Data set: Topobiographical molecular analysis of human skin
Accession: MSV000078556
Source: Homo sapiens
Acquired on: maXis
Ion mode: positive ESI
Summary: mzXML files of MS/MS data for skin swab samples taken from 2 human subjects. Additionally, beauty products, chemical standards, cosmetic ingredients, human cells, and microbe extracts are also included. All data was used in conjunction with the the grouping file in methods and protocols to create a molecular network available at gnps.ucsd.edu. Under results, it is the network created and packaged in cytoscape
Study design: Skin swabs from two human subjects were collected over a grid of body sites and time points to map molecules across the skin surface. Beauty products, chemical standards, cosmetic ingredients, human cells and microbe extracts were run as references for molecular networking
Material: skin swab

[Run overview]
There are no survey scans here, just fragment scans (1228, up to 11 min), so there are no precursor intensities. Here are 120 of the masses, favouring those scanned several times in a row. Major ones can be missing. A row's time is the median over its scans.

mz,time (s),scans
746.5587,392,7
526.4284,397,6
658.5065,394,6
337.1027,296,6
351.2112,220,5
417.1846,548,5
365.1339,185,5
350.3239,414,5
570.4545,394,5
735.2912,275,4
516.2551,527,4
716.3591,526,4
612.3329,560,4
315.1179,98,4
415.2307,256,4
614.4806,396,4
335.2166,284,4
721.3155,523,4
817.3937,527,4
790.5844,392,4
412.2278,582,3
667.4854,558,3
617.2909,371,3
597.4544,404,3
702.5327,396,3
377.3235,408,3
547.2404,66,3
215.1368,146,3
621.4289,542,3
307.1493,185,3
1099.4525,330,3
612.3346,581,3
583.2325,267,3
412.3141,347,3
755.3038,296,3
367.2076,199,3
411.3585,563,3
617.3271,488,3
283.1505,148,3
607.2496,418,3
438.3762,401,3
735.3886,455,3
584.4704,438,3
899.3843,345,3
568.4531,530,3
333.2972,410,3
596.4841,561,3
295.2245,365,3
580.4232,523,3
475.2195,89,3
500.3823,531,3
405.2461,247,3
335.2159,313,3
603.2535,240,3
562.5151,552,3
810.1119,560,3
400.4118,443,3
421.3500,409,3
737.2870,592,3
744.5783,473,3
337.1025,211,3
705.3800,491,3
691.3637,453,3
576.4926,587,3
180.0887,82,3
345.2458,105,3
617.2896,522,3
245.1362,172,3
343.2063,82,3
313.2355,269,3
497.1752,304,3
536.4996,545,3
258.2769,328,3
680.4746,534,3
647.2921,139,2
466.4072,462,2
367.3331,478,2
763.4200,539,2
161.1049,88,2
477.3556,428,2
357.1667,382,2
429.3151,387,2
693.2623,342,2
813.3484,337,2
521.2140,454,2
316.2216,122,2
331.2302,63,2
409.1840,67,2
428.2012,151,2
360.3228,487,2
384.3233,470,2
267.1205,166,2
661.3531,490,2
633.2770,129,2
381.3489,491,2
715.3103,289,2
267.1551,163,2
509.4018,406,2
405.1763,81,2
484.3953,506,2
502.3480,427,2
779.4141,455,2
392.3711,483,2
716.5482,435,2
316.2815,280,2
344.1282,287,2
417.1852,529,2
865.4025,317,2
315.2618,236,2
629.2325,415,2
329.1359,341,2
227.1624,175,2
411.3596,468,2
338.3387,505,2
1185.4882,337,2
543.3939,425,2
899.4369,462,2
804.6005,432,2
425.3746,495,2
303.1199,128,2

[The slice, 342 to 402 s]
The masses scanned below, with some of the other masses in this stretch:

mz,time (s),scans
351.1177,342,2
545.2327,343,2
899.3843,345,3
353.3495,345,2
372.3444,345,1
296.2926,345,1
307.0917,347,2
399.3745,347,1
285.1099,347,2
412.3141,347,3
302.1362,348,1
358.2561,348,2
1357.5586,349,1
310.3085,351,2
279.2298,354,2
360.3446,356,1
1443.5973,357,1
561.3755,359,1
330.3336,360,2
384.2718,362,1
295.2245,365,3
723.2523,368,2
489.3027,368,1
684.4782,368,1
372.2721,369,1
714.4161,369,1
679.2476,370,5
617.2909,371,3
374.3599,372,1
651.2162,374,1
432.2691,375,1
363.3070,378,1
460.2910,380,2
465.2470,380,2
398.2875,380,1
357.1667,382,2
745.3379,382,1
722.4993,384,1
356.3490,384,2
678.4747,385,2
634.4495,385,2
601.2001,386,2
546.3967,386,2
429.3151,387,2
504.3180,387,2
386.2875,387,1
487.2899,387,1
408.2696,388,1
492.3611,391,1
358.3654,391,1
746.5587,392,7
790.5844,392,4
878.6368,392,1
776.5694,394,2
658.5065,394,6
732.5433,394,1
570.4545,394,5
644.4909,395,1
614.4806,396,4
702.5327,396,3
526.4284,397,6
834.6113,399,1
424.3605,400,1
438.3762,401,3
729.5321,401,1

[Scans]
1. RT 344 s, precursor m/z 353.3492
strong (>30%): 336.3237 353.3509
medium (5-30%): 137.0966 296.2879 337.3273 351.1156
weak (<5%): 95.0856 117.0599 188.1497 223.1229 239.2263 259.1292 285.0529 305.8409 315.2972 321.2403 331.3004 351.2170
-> Ion formula probably C22H45N2O+. Estimated probability 0.63.
Peaks: 95.0856: C7H11+; 137.0966: C9H13O+; 336.3237: C22H42NO+ (NH3 lost); 353.3509: precursor

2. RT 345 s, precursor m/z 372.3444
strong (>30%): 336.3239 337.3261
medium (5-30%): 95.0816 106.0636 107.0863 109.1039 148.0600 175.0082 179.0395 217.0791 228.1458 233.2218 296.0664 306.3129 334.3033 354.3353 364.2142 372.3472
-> Ion formula probably C22H46NO3+. Estimated probability 0.60.
Peaks: 106.0636: C7H8N+; 107.0863: C8H11+; 306.3129: C21H40N+; 336.3239: C22H42NO+ (2 H2O lost); 354.3353: C22H44NO2+ (H2O lost); 372.3472: precursor

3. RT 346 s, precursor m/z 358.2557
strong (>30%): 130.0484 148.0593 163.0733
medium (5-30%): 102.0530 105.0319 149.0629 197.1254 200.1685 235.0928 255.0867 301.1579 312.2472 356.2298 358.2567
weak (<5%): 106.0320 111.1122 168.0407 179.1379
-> Tentatively 2-(tetradecanoylamino)pentanedioic acid, CCCCCCCCCCCCCC(=O)NC(CCC(=O)O)C(=O)O or a related isomer (C19H35NO5, [M+H]+). Estimated probability 0.58.
Possible structures for C19H35NO5 [M+H]+ (probability): 2-(tetradecanoylamino)pentanedioic acid, CCCCCCCCCCCCCC(=O)NC(CCC(=O)O)C(=O)O 0.43; 4-amino-5-oxo-5-tetradecanoyloxypentanoic acid, CCCCCCCCCCCCCC(=O)OC(=O)C(N)CCC(=O)O 0.05; other 0.52
Peaks: 102.0530: C4H8NO2+; 105.0319: C7H5O+; 130.0484: C5H8NO3+; 148.0593: C5H10NO4+; 163.0733: C10H11O2+; 358.2567: precursor

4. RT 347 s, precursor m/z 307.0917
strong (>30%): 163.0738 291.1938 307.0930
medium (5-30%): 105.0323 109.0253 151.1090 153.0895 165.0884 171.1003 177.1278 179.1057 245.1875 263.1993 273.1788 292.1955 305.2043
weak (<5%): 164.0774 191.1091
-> Tentatively CC(COC(=O)c1ccccc1)OC(=O)c1ccccc1 (C17H16O4, [M+Na]+).

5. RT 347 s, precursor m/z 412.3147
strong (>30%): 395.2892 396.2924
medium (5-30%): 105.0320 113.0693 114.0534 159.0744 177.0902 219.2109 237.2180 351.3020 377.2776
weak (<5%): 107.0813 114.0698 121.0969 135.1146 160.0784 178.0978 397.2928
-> A weak lead: FA 16:1 amide of citrulline, C22H41N3O4, [M+H]+. Estimated probability 0.68.
Peaks: 105.0320: C7H5O+; 107.0813: C3H11N2O2+; 113.0693: C5H9N2O+; 114.0534: C5H8NO2+; 135.1146: C10H15+; 159.0744: C6H11N2O3+; 177.0902: C11H13O2+; 219.2109: C16H27+; 237.2180: C16H29O+; 351.3020: C21H39N2O2+ (CH3NO2 lost); 377.2776: C22H37N2O3+ (H2O + NH3 lost); 395.2892: C22H39N2O4+ (NH3 lost)

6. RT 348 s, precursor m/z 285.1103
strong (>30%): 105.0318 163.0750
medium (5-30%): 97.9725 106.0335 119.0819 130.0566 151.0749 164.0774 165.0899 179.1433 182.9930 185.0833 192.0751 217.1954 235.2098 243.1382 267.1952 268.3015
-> Appears at about the same time as scan 4, and the two masses fit one molecule, C17H16O4, as [M+Na]+ there and [M+H]+ here. Tentatively CC(COC(=O)c1ccccc1)OC(=O)c1ccccc1 (C17H16O4, [M+H]+). Estimated probability 0.64. Class: Benzene and substituted derivatives.
Possible structures for C17H16O4 [M+H]+ (probability): CC(COC(=O)c1ccccc1)OC(=O)c1ccccc1 0.64; 3-benzoyloxypropyl benzoate, O=C(OCCCOC(=O)c1ccccc1)c1ccccc1 0.14; other 0.22
Peaks: 105.0318: C7H5O+; 151.0749: C9H11O2+; 163.0750: C10H11O2+; 165.0899: C10H13O2+

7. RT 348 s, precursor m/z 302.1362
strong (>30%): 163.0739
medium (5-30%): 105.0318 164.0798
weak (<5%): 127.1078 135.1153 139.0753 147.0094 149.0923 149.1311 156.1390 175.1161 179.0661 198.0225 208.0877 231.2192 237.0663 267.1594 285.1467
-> Elutes with scan 4, and the two masses fit one molecule, C17H16O4, as [M+Na]+ there and [M+NH4]+ here. [M+NH4]+ of C17H16O4, probably CC(COC(=O)c1ccccc1)OC(=O)c1ccccc1. Estimated probability 0.79.
Possible structures for C17H16O4 [M+NH4]+ (probability): CC(COC(=O)c1ccccc1)OC(=O)c1ccccc1 0.79; other 0.21
Peaks: 105.0318: C7H5O+ benzoyl; 163.0739: C10H11O2+

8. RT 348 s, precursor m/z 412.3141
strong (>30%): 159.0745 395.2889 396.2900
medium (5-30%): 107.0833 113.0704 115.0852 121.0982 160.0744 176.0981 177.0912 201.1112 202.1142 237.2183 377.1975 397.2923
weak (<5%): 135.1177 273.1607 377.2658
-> A weak lead: FA 16:1 amide of citrulline, C22H41N3O4, [M+H]+. Estimated probability 0.66.
Peaks: 107.0833: C8H11+; 113.0704: C5H9N2O+; 115.0852: C5H11N2O+; 121.0982: C4H13N2O2+; 135.1177: C10H15+; 159.0745: C6H11N2O3+; 160.0744: C10H10NO+; 177.0912: C11H13O2+; 201.1112: C10H17O4+; 237.2183: C16H29O+; 395.2889: C22H39N2O4+ (NH3 lost)

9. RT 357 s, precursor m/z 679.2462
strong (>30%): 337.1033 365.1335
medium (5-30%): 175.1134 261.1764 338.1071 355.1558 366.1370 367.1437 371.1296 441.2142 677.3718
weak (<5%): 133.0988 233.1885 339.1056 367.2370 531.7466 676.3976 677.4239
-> Ion formula probably C35H35N8O5S+. A better scan would help confirm this. Estimated probability 0.70.
Possible structures for C35H34N8O5S [M+H]+ (probability): [C-]#[N+]C(=Cc1cc2c(s1)-c1ccc(N(C)CCOC(=O)NCc3ccc(COc4nc(N)nc5nc[nH]c45)cc3)cc1C2(C)C)C(=O)OC 0.21; COC(=O)C(C#N)=Cc1cc2c(s1)-c1ccc(N(C)CCOC(=O)NCc3ccc(COc4nc(N)nc5nc[nH]c45)cc3)cc1C2(C)C 0.11; other 0.68
Peaks: 175.1134: C9H19OS+; 233.1885: C16H25O+

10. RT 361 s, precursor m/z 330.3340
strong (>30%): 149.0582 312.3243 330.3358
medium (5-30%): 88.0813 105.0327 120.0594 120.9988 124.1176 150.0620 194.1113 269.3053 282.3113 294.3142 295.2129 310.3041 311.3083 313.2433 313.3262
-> Ion formula probably C20H44NO2+. A better scan would help confirm this. Estimated probability 0.86.
Peaks: 282.3113: C19H40N+ (CH4O2 lost); 294.3142: C20H40N+ (2 H2O lost); 312.3243: C20H42NO+ (H2O lost); 330.3358: precursor

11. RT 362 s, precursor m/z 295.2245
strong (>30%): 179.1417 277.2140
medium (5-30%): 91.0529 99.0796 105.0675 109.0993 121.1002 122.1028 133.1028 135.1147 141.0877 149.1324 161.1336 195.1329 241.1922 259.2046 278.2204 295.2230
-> C18H31O3+; most likely C18H30O3 as [M+H]+. No structure assigned. Estimated probability 0.89.
Peaks: 91.0529: C7H7+; 99.0796: C6H11O+; 105.0675: C8H9+; 109.0993: C8H13+; 121.1002: C9H13+; 135.1147: C10H15+; 149.1324: C11H17+; 179.1417: C12H19O+; 241.1922: C18H25+ (3 H2O lost); 259.2046: C18H27O+ (2 H2O lost); 277.2140: C18H29O2+ (H2O lost)

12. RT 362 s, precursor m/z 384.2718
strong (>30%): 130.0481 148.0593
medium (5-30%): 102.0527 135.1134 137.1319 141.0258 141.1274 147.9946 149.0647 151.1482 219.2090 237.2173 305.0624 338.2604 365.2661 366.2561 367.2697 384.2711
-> Likely the lipid FA 16:1 amide of glutamic acid (C21H37NO5, [M+H]+). Estimated probability 0.72.
Peaks: 102.0527: C4H8NO2+; 130.0481: C5H8NO3+; 137.1319: C10H17+; 141.1274: C9H17O+; 148.0593: C5H10NO4+; 151.1482: C11H19+; 219.2090: C16H27+; 237.2173: C16H29O+; 384.2711: precursor

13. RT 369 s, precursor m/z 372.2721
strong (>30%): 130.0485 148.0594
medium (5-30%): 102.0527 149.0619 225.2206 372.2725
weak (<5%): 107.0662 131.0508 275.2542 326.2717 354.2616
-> Tentatively 2-(pentadecanoylamino)pentanedioic acid, CCCCCCCCCCCCCCC(=O)NC(CCC(=O)O)C(=O)O or a related isomer (C20H37NO5, [M+H]+). The candidate was generated in silico. Estimated probability 0.53. Class: Carboxylic acids and derivatives.
Peaks: 102.0527: C4H8NO2+; 130.0485: C5H8NO3+; 148.0594: C5H10NO4+; 225.2206: C15H29O+; 372.2725: precursor

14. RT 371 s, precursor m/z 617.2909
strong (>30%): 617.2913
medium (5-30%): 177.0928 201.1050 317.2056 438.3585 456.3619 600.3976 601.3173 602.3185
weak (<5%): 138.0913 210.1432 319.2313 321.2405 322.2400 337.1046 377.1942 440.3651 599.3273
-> Ion formula probably C31H46NaO11+. Another ion of the same compound would help confirm this.

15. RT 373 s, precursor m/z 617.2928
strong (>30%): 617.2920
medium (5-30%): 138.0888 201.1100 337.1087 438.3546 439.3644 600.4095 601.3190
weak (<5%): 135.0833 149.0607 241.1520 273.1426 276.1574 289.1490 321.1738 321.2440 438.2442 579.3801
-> Ion formula probably C31H46NaO11+. Another ion of the same compound would help confirm this.

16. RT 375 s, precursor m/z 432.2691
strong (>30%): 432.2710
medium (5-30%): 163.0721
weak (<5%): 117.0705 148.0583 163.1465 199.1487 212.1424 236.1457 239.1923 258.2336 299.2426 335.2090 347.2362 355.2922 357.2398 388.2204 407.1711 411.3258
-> Ion formula probably C23H39NNaO5+. Another ion of the same compound would help confirm this. Estimated probability 0.73.
Peaks: 117.0705: C9H9+; 148.0583: C5H10NO4+; 163.0721: C8H12NaO2+; 199.1487: C15H19+; 212.1424: C15H18N+; 236.1457: C10H22NO5+; 432.2710: precursor

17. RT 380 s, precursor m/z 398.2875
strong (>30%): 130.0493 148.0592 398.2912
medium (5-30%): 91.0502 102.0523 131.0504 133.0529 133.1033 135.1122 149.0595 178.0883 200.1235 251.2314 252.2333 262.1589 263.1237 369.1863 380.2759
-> C22H40NO5+; most likely C22H39NO5 as [M+H]+. No structure assigned. Estimated probability 0.86. Class: Carboxylic acids and derivatives.
Peaks: 130.0493: C5H8NO3+; 148.0592: C5H10NO4+; 380.2759: C22H38NO4+ (H2O lost); 398.2912: precursor

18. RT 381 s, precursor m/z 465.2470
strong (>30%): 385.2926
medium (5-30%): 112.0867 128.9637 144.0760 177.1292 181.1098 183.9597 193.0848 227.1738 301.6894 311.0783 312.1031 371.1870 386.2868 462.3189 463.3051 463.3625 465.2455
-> Tentatively CCCCCCCCCCCCOCCOCCOCCOCCOS(=O)(=O)O or a related isomer (C20H42O8S, [M+Na]+). A better scan would help confirm this. Estimated probability 0.55.
Peaks: 128.9637: C4HO3S+; 177.1292: C9H21OS+; 193.0848: C11H13O3+; 311.0783: C9H20NaO8S+; 385.2926: C20H42NaO5+ (SO3 lost); 465.2455: precursor

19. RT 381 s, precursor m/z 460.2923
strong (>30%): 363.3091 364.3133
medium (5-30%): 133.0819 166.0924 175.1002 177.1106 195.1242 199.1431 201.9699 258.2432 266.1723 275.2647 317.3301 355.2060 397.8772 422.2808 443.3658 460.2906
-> Elutes with scan 18, and together they fit one molecule, C20H42O8S, as [M+Na]+ there and [M+NH4]+ here. Tentatively CCCCCCCCCCCCOCCOCCOCCOCCOS(=O)(=O)O or a related isomer (C20H42O8S, [M+NH4]+). Estimated probability 0.57. Class: Organic sulfuric acids and derivatives. A better scan would help confirm this.
Peaks: 177.1106: C8H17O4+; 258.2432: C15H32NO2+; 363.3091: C20H43O5+ (H3NO3S lost); 460.2906: precursor

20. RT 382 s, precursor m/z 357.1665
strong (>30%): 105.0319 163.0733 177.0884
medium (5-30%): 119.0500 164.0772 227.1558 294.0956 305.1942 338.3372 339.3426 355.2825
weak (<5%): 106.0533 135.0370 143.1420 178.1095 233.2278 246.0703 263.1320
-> C21H25O5+; most likely C21H24O5 as [M+H]+. No structure assigned. A better scan would help confirm this. Estimated probability 0.72.
Peaks: 105.0319: C7H5O+; 119.0500: C8H7O+; 143.1420: C9H19O+; 163.0733: C10H11O2+; 177.0884: C11H13O2+

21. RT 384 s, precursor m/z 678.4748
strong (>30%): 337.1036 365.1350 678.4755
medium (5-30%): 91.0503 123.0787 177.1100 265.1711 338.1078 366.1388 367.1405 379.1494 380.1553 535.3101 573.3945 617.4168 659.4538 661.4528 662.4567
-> Ion formula probably C35H68NO11+. A better scan would help confirm this.

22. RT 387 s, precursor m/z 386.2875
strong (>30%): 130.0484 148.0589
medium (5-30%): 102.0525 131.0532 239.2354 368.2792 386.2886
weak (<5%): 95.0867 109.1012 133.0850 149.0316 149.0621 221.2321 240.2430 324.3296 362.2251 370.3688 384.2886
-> Tentatively N-Palmitoyl glutamic acid, CCCCCCCCCCCCCCCC(=O)NC(CCC(=O)O)C(=O)O or a related isomer (C21H39NO5, [M+H]+). Estimated probability 0.69. Class: Carboxylic acids and derivatives.
Peaks: 102.0525: C4H8NO2+; 130.0484: C5H8NO3+; 148.0589: C5H10NO4+; 239.2354: C16H31O+; 368.2792: C21H38NO4+ (H2O lost); 386.2886: precursor

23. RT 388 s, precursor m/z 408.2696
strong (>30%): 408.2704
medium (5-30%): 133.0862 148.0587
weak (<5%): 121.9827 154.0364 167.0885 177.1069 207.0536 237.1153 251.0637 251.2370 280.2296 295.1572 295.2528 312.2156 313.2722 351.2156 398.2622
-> Elutes with scan 22, and the two masses fit one molecule, C21H39NO5, as [M+H]+ there and [M+Na]+ here. The ion is then C21H39NNaO5+.

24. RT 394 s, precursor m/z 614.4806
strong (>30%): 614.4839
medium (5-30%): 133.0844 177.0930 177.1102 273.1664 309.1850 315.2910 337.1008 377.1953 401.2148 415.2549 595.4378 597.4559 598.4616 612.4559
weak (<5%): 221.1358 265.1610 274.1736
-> The ion is C31H68NO10+. A better scan would help confirm this.

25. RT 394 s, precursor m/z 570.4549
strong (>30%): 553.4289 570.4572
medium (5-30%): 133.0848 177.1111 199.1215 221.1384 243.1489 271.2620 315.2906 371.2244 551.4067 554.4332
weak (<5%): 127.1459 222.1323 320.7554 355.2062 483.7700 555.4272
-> C29H64NO9+; most likely C29H60O9 as [M+NH4]+. No structure assigned. Estimated probability 0.83. Class: Organooxygen compounds. A better scan would help confirm this.
Possible structures for C29H60O9 [M+NH4]+ (probability): CCCCCCCCCCCCCOCCOCCOCCOCCOCCOCCOCCOCCO 0.27; CC(C)CCCCCCCCCCOCCOCCOCCOCCOCCOCCOCCOCCO 0.06; other 0.67
Peaks: 127.1459: C9H19+; 133.0848: C6H13O3+; 177.1111: C8H17O4+; 221.1384: C10H21O5+; 222.1323: C9H20NO5+; 271.2620: C17H35O2+; 371.2244: C16H35O9+; 553.4289: C29H61O9+ (NH3 lost); 570.4572: precursor

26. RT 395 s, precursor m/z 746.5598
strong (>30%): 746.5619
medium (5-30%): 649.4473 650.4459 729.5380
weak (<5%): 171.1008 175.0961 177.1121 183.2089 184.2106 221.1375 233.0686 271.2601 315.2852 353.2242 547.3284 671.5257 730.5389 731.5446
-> C37H80NO13+; most likely C37H76O13 as [M+NH4]+. No structure assigned. Estimated probability 0.85. Class: Organooxygen compounds. A better scan would help confirm this.
Possible structures for C37H76O13 [M+NH4]+ (probability): CCCCCCCCCCCCCOCCOCCOCCOCCOCCOCCOCCOCCOCCOCCOCCOCCO 0.27; other 0.73
Peaks: 171.1008: C9H15O3+; 175.0961: C8H15O4+; 177.1121: C8H17O4+; 183.2089: C13H27+; 221.1375: C10H21O5+; 271.2601: C17H35O2+; 315.2852: C19H39O3+; 353.2242: C27H29+; 547.3284: C24H51O13+; 729.5380: C37H77O13+ (NH3 lost); 746.5619: precursor

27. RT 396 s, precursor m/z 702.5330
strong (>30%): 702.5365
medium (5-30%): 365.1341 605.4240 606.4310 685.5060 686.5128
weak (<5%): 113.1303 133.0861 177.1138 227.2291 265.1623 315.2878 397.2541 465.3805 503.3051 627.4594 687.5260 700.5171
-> C35H76NO12+; most likely C35H72O12 as [M+NH4]+. No structure assigned. Estimated probability 0.87. Class: Organooxygen compounds. A better scan would help confirm this.
Possible structures for C35H72O12 [M+NH4]+ (probability): CCCCCCCCCCCCCOCCOCCOCCOCCOCCOCCOCCOCCOCCOCCOCCO 0.24; CC(C)CCCCCCCCCCOCCOCCOCCOCCOCCOCCOCCOCCOCCOCCOCCO 0.05; other 0.71
Peaks: 113.1303: C8H17+; 133.0861: C6H13O3+; 265.1623: C12H25O6+; 315.2878: C19H39O3+; 465.3805: C25H53O7+; 503.3051: C22H47O12+; 627.4594: C32H67O11+ (C3H9NO lost); 685.5060: C35H73O12+ (NH3 lost); 702.5365: precursor

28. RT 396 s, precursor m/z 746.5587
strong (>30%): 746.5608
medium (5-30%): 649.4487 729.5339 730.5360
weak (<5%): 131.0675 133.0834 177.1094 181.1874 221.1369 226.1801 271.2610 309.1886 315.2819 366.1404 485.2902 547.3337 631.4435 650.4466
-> The ion is C37H80NO13+. A better scan would help confirm this.

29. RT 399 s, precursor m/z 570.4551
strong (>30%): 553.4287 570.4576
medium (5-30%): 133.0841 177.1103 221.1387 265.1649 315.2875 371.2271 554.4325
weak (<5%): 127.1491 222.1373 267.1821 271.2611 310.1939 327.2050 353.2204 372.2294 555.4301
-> C29H64NO9+; most likely C29H60O9 as [M+NH4]+. No structure assigned. Estimated probability 0.79. Class: Organooxygen compounds.
Possible structures for C29H60O9 [M+NH4]+ (probability): CCCCCCCCCCCCCOCCOCCOCCOCCOCCOCCOCCOCCO 0.24; other 0.76
Peaks: 127.1491: C9H19+; 133.0841: C6H13O3+; 177.1103: C8H17O4+; 221.1387: C10H21O5+; 265.1649: C12H25O6+; 271.2611: C17H35O2+; 371.2271: C16H35O9+; 553.4287: C29H61O9+ (NH3 lost); 570.4576: precursor

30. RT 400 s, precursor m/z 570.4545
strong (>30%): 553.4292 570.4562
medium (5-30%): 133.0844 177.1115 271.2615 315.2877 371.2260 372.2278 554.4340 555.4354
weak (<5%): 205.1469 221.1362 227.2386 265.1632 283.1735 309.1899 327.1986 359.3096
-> C29H64NO9+; most likely C29H60O9 as [M+NH4]+. No structure assigned. Estimated probability 0.79. Class: Organooxygen compounds.
Possible structures for C29H60O9 [M+NH4]+ (probability): CCCCCCCCCCCCCOCCOCCOCCOCCOCCOCCOCCOCCO 0.24; other 0.76
Peaks: 133.0844: C6H13O3+; 177.1115: C8H17O4+; 221.1362: C10H21O5+; 265.1632: C12H25O6+; 271.2615: C17H35O2+; 327.1986: C14H31O8+; 371.2260: C16H35O9+; 553.4292: C29H61O9+ (NH3 lost); 570.4562: precursor

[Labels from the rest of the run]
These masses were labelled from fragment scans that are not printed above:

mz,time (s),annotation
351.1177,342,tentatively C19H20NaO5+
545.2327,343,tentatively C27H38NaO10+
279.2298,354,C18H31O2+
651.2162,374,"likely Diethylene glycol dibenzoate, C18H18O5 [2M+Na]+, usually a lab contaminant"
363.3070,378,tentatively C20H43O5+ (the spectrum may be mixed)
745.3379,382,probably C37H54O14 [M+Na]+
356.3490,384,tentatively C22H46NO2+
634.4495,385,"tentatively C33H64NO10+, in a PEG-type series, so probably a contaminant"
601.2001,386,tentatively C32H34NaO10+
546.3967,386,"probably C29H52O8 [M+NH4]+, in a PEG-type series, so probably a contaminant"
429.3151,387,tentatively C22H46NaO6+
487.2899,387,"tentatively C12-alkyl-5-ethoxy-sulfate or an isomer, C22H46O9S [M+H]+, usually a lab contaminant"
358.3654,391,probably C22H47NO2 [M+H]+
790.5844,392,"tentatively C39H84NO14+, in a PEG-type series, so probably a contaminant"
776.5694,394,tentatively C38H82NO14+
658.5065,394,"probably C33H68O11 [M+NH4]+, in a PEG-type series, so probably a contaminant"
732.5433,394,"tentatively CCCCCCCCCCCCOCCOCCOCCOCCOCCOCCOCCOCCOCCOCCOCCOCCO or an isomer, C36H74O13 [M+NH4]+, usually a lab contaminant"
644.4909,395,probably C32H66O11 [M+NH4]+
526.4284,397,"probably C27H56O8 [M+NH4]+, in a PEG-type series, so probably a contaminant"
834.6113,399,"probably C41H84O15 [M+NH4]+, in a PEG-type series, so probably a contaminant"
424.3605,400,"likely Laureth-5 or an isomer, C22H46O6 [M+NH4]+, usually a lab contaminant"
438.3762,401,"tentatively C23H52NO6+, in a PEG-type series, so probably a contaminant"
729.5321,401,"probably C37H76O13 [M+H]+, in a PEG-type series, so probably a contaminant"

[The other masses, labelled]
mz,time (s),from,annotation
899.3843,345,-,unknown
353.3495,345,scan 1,tentatively C22H45N2O+
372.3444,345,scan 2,tentatively C22H46NO3+
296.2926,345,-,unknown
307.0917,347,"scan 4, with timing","probably [M+Na]+ of the molecule that gives 302.1362 (likely CC(COC(=O)c1ccccc1)OC(=O)c1ccccc1), usually a lab contaminant"
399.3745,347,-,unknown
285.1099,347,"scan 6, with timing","probably [M+H]+ of the molecule that gives 302.1362 (likely CC(COC(=O)c1ccccc1)OC(=O)c1ccccc1), usually a lab contaminant"
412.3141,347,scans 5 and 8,"tentatively FA 16:1 amide of citrulline, C22H41N3O4 [M+H]+"
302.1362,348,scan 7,"likely CC(COC(=O)c1ccccc1)OC(=O)c1ccccc1, C17H16O4 [M+NH4]+, usually a lab contaminant"
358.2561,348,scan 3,"tentatively 2-(tetradecanoylamino)pentanedioic acid or an isomer, C19H35NO5 [M+H]+"
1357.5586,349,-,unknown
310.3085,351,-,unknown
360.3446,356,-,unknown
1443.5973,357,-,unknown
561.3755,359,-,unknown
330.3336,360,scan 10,tentatively C20H44NO2+
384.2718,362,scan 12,"likely FA 16:1 amide of glutamic acid, C21H37NO5 [M+H]+"
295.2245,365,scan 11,probably C18H30O3 [M+H]+
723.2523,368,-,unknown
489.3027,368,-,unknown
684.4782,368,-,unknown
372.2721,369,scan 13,"tentatively 2-(pentadecanoylamino)pentanedioic acid or an isomer, C20H37NO5 [M+H]+"
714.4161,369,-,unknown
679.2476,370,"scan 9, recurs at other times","tentatively C35H35N8O5S+ (perhaps background, or a peak's tail)"
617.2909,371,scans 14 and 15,tentatively C31H46NaO11+
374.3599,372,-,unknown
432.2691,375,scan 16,tentatively C23H39NNaO5+
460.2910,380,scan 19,"tentatively CCCCCCCCCCCCOCCOCCOCCOCCOS(=O)(=O)O or an isomer, C20H42O8S [M+NH4]+, usually a lab contaminant"
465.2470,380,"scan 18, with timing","probably [M+Na]+ of the molecule that gives 460.2910 (tentatively CCCCCCCCCCCCOCCOCCOCCOCCOS(=O)(=O)O or an isomer), usually a lab contaminant"
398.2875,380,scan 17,probably C22H39NO5 [M+H]+
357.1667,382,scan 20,probably C21H24O5 [M+H]+
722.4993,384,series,"likely a PEG-type polymer or detergent, one of a series 44.026 Da apart in neutral mass"
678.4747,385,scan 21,"tentatively C35H68NO11+, in a PEG-type series, so probably a contaminant"
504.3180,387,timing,"probably [M+NH4]+ of the molecule that gives 487.2899 (tentatively C12-alkyl-5-ethoxy-sulfate or an isomer), usually a lab contaminant"
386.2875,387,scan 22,"tentatively N-Palmitoyl glutamic acid or an isomer, C21H39NO5 [M+H]+"
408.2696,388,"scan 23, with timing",probably [M+Na]+ of the molecule that gives 386.2875 (tentatively N-Palmitoyl glutamic acid or an isomer)
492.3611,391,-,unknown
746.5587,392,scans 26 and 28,"probably C37H76O13 [M+NH4]+, in a PEG-type series, so probably a contaminant"
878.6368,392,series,"likely a PEG-type polymer or detergent, one of a series 44.026 Da apart in neutral mass"
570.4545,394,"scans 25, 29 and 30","probably C29H60O9 [M+NH4]+, in a PEG-type series, so probably a contaminant"
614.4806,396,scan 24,"probably C31H68NO10+, in a PEG-type series, so probably a contaminant"
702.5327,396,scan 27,"probably C35H72O12 [M+NH4]+, in a PEG-type series, so probably a contaminant"

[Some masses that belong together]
- At 348 s, 3 masses probably come from one molecule, likely CC(COC(=O)c1ccccc1)OC(=O)c1ccccc1 (C17H16O4), usually a lab contaminant: 302.1362 [M+NH4]+, 285.1099 [M+H]+ and 307.0917 [M+Na]+.
- At 380 s, 2 masses probably come from one molecule, tentatively CCCCCCCCCCCCOCCOCCOCCOCCOS(=O)(=O)O or an isomer (C20H42O8S), usually a lab contaminant: 460.2910 [M+NH4]+ and 465.2470 [M+Na]+.
- At 387 s, 2 masses probably come from one molecule, tentatively N-Palmitoyl glutamic acid or an isomer (C21H39NO5): 386.2875 [M+H]+ and 408.2696 [M+Na]+.
- At 387 s, 2 masses probably come from one molecule, tentatively C12-alkyl-5-ethoxy-sulfate or an isomer (C22H46O9S), usually a lab contaminant: 487.2899 [M+H]+ and 504.3180 [M+NH4]+.